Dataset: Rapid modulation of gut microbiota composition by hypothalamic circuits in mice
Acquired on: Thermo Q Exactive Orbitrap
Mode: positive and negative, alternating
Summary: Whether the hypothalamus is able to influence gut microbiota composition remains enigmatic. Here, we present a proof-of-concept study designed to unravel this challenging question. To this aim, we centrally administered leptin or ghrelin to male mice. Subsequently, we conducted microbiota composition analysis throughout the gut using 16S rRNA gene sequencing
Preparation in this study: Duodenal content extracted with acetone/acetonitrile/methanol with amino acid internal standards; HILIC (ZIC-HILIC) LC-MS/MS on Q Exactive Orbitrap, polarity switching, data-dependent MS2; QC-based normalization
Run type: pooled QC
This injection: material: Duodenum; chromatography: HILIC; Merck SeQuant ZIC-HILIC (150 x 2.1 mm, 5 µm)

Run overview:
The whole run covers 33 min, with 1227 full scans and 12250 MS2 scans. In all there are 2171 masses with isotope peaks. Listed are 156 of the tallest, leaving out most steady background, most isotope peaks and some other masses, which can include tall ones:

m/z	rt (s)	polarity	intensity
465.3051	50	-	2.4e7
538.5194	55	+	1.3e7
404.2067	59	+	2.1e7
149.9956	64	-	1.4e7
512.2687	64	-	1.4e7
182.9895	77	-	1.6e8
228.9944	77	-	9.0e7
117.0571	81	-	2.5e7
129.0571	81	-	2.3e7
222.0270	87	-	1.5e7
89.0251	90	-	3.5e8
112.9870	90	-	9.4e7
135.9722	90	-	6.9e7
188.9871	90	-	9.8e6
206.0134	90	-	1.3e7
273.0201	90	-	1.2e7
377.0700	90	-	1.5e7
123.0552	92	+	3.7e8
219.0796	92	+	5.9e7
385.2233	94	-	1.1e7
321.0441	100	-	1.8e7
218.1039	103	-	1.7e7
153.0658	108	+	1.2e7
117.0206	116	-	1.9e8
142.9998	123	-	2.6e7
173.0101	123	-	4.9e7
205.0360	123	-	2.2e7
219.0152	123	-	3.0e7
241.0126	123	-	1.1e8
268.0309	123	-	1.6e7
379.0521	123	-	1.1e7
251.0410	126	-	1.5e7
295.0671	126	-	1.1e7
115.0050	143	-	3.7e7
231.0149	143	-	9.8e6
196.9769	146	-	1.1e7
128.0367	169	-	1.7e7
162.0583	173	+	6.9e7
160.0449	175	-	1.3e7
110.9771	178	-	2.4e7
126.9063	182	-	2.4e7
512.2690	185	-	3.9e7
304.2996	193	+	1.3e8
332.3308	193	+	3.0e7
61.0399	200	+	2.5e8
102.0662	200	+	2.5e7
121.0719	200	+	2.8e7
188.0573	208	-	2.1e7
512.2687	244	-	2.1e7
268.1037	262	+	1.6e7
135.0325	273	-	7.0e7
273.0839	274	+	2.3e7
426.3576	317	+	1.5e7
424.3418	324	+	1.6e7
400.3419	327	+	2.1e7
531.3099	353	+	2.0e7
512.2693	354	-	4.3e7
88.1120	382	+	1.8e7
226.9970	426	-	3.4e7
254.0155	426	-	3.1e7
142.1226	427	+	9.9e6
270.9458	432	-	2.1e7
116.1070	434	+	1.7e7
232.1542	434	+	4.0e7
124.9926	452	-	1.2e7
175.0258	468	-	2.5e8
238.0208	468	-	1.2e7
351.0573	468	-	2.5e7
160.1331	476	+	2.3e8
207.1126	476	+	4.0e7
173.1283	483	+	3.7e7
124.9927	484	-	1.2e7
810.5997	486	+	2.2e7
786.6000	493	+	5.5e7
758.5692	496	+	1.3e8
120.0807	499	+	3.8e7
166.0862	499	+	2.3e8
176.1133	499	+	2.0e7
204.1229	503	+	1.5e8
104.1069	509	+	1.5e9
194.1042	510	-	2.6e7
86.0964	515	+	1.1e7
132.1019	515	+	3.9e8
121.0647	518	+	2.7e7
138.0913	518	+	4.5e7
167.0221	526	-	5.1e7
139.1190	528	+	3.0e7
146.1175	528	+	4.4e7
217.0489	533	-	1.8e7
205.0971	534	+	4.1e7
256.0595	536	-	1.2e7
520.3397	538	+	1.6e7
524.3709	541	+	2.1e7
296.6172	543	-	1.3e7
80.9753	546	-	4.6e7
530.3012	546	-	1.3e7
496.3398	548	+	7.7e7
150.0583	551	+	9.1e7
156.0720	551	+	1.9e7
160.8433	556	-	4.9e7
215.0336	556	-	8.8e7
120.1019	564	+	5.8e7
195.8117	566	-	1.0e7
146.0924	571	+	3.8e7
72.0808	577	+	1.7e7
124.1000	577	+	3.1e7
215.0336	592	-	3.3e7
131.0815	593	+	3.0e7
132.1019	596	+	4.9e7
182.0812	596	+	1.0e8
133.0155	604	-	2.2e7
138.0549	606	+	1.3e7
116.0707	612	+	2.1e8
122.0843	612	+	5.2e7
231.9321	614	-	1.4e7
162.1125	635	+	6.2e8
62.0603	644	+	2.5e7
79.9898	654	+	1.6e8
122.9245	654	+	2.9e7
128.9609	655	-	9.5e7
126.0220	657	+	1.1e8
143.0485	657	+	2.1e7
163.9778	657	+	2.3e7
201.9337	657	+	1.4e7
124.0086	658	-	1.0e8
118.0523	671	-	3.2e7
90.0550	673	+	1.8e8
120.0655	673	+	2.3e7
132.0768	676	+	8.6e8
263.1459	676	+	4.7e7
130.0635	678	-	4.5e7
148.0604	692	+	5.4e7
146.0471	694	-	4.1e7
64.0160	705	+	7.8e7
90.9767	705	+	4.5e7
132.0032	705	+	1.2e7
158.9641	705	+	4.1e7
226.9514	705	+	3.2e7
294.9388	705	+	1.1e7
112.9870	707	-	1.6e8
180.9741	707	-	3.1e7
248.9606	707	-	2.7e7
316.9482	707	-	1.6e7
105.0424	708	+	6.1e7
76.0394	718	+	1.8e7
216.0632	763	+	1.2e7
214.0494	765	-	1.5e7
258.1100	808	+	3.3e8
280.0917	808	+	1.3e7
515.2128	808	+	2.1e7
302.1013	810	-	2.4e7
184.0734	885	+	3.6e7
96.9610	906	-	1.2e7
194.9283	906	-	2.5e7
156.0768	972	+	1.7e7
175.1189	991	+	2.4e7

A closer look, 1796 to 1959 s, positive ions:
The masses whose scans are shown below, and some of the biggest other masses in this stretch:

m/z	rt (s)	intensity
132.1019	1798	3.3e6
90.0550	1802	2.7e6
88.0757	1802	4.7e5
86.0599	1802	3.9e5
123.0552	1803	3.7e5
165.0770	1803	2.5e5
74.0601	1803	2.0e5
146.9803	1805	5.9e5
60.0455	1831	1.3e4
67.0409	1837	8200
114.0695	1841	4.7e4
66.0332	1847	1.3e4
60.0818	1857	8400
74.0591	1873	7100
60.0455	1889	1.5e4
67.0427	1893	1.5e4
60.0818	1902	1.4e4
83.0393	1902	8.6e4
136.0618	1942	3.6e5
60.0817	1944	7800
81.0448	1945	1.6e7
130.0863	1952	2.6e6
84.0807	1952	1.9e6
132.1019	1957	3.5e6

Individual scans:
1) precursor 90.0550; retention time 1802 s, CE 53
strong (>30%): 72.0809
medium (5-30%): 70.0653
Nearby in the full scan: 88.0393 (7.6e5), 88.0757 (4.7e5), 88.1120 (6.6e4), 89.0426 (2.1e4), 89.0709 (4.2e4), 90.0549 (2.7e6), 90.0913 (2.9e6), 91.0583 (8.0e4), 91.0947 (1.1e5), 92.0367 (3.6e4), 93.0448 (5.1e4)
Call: Ion formula C3H8NO2+; adduct and structure open. Some main peaks are unassigned, so the spectrum may be mixed. The spectrum may be mixed.

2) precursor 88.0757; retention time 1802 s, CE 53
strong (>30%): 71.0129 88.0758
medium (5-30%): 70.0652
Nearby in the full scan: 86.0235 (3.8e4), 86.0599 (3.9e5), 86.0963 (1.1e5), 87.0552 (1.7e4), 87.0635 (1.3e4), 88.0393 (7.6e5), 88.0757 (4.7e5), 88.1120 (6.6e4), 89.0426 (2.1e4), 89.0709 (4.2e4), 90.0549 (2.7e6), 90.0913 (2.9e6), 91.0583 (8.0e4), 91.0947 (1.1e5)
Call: C4H10NO+; most likely C4H9NO as [M+H]+. No structure assigned. The spectrum may be mixed.

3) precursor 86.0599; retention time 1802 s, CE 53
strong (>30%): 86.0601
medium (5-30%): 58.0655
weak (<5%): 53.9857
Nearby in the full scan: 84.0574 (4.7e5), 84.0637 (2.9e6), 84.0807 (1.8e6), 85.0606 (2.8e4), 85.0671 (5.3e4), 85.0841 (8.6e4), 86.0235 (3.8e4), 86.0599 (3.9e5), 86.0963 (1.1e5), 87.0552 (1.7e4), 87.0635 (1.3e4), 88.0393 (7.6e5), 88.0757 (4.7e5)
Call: C4H8NO+; most likely C4H7NO as [M+H]+. No structure assigned. A better scan would help confirm this. Estimated probability 0.80.
Possible structures for C4H7NO [M+H]+ (probability):
2-Pyrrolidinone, OC1=NCCC1 (0.11)
1-(aziridin-1-yl)ethanone, CC(=O)N1CC1 (0.05)
Methacrylamide, C=C(C)C(N)=O (0.04)
other (0.80)
Peaks:
58.0655 = C3H8N+ (CO lost)
86.0601 = C4H8NO+ precursor

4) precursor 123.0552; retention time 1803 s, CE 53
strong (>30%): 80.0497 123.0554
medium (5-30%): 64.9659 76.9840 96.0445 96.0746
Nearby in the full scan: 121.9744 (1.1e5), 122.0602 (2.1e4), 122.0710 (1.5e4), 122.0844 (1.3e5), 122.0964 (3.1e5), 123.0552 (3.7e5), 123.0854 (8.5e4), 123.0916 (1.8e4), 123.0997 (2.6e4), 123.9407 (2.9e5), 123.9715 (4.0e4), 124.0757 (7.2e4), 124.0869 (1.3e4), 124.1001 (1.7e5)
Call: Tentatively Isonicotinamide, NC(=O)c1ccncc1 or a related isomer (C6H6N2O, [M+H]+). Estimated probability 0.52.
Peaks:
80.0497 = C5H6N+ (HNCO lost)
96.0445 = C5H6NO+ (HCN lost)
123.0554 = C6H7N2O+ precursor

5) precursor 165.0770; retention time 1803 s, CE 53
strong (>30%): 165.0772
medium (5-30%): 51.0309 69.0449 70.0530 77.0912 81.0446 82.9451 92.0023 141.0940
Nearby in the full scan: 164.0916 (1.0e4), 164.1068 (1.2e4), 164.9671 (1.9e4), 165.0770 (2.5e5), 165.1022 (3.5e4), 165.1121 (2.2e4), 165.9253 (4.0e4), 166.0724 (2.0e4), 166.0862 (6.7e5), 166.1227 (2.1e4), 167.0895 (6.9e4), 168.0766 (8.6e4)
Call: Ion formula C7H9N4O+; adduct and structure open. A better scan would help confirm this.

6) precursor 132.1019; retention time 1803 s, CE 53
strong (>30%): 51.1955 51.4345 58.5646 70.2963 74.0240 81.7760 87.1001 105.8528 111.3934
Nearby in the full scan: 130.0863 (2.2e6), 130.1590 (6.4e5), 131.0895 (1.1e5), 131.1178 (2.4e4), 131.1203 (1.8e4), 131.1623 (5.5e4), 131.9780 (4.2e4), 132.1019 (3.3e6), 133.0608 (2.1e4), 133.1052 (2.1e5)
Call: Ion formula C6H14NO2+; adduct and structure open. Some main peaks are unassigned, so the spectrum may be mixed.

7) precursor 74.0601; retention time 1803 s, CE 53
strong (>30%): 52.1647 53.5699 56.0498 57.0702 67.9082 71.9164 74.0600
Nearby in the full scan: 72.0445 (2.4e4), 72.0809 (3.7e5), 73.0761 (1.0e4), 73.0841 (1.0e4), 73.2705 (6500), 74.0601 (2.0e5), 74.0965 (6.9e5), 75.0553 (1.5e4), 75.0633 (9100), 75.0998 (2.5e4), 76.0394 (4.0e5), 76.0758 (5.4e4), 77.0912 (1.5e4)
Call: C3H8NO+; most likely C3H7NO as [M+H]+. No structure assigned. The spectrum may be mixed.

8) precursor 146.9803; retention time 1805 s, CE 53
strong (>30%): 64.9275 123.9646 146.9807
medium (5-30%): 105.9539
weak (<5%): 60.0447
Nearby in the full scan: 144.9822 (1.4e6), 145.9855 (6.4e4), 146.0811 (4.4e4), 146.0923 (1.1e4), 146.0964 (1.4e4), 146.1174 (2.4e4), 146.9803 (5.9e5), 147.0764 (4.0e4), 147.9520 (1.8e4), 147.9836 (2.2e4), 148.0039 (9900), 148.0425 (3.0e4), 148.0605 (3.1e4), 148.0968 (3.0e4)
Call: Reads as inorganic or metal-containing ion. Estimated probability 0.80.

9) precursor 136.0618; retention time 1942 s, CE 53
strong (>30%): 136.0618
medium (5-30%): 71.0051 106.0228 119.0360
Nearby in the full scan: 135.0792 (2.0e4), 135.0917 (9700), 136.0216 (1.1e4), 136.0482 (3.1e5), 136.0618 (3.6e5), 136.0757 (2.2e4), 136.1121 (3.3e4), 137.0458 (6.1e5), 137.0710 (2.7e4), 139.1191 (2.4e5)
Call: Ion formula C5H6N5+; adduct and structure open. Estimated probability 0.94.
Peaks:
119.0360 = C5H3N4+ (NH3 lost)
136.0618 = C5H6N5+ precursor

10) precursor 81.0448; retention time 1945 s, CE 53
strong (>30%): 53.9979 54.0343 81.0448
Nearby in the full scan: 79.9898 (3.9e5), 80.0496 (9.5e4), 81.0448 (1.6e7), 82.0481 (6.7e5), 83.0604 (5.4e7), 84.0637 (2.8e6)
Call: C4H5N2+; most likely C4H4N2 as [M+H]+. No structure assigned. Estimated probability 0.90.
Peaks:
54.0343 = C3H4N+ (HCN lost)
81.0448 = C4H5N2+ precursor

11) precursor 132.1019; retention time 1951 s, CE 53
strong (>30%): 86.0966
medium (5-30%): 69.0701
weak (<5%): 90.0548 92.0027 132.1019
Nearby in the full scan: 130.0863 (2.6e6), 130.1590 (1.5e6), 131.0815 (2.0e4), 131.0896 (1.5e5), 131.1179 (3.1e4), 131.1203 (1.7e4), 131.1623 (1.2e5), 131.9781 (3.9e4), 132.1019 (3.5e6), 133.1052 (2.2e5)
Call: C6H14NO2+; most likely C6H13NO2 as [M+H]+. No structure assigned. Estimated probability 0.97.
Possible structures for C6H13NO2 [M+H]+ (probability):
2-(propylamino)propanoic acid, CCCNC(C)C(=O)O (0.10)
Leucine, CC(C)CC(N)C(=O)O (0.09)
other (0.81)
Peaks:
69.0701 = C5H9+ (CH5NO2 lost)
86.0966 = C5H12N+ (CH2O2 lost)
90.0548 = C3H8NO2+ (C3H6 lost)
132.1019 = C6H14NO2+ precursor

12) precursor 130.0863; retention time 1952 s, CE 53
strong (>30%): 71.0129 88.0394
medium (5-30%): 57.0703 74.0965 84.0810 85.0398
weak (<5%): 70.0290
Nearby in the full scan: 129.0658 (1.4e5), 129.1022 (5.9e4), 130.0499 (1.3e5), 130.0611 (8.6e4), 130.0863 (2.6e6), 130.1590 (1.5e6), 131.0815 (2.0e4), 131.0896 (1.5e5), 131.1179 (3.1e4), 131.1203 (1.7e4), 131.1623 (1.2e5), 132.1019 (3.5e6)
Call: C6H12NO2+; most likely C6H11NO2 as [M+H]+. No structure assigned. Estimated probability 0.95.
Possible structures for C6H11NO2 [M+H]+ (probability):
CC(C)NC(=O)C=CO (in silico) (0.09)
3-propoxyprop-2-enamide, CCCOC=CC(N)=O (0.03)
3-hydroxy-N-propylprop-2-enamide, CCCNC(=O)C=CO (0.03)
other (0.85)
Peaks:
57.0703 = C4H9+ (C2H3NO2 lost)
71.0129 = C3H3O2+ (C3H9N lost)
74.0965 = C4H12N+ (C2O2 lost)
84.0810 = C5H10N+ (CH2O2 lost)
88.0394 = C3H6NO2+ (C3H6 lost)

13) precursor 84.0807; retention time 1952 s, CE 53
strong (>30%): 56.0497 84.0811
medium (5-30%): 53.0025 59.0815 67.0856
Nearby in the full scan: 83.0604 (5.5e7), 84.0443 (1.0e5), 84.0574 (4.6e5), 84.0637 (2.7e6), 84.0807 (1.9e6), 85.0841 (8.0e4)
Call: Ion formula C5H10N+; adduct and structure open. May be an in-source fragment. Estimated probability 0.99.
Peaks:
56.0497 = C3H6N+ (C2H4 lost)
84.0811 = C5H10N+ precursor

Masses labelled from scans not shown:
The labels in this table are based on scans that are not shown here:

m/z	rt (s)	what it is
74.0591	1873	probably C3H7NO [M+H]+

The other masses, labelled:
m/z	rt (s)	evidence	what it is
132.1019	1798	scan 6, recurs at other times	probably C6H14NO2+ (the spectrum may be mixed) (perhaps background, or a peak's tail)
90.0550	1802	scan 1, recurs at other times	probably C3H8NO2+ (the spectrum may be mixed) (perhaps background, or a peak's tail)
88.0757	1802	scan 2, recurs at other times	probably C4H9NO [M+H]+ (the spectrum may be mixed) (perhaps background, or a peak's tail)
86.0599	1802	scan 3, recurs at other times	probably C4H7NO [M+H]+ (perhaps background, or a peak's tail)
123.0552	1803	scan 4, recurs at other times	tentatively Isonicotinamide or an isomer, C6H6N2O [M+H]+ (perhaps background, or a peak's tail)
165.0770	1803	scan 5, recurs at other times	probably C7H9N4O+ (perhaps background, or a peak's tail)
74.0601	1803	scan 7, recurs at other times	probably C3H7NO [M+H]+ (the spectrum may be mixed) (perhaps background, or a peak's tail)
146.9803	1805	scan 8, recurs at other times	probably an inorganic or metal-containing ion (perhaps background, or a peak's tail)
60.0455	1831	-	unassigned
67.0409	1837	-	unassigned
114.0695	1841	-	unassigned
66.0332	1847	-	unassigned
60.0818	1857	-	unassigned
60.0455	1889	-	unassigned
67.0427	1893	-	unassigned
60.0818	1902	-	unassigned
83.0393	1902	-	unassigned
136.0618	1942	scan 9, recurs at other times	C5H6N5+ (perhaps background, or a peak's tail)
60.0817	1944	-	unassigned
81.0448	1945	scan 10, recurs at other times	probably C4H4N2 [M+H]+ (perhaps background, or a peak's tail)
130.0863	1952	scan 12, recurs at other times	probably C6H11NO2 [M+H]+ (perhaps background, or a peak's tail)
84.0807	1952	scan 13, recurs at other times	C5H10N+ (perhaps background, or a peak's tail)
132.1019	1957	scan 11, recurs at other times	probably C6H13NO2 [M+H]+ (perhaps background, or a peak's tail)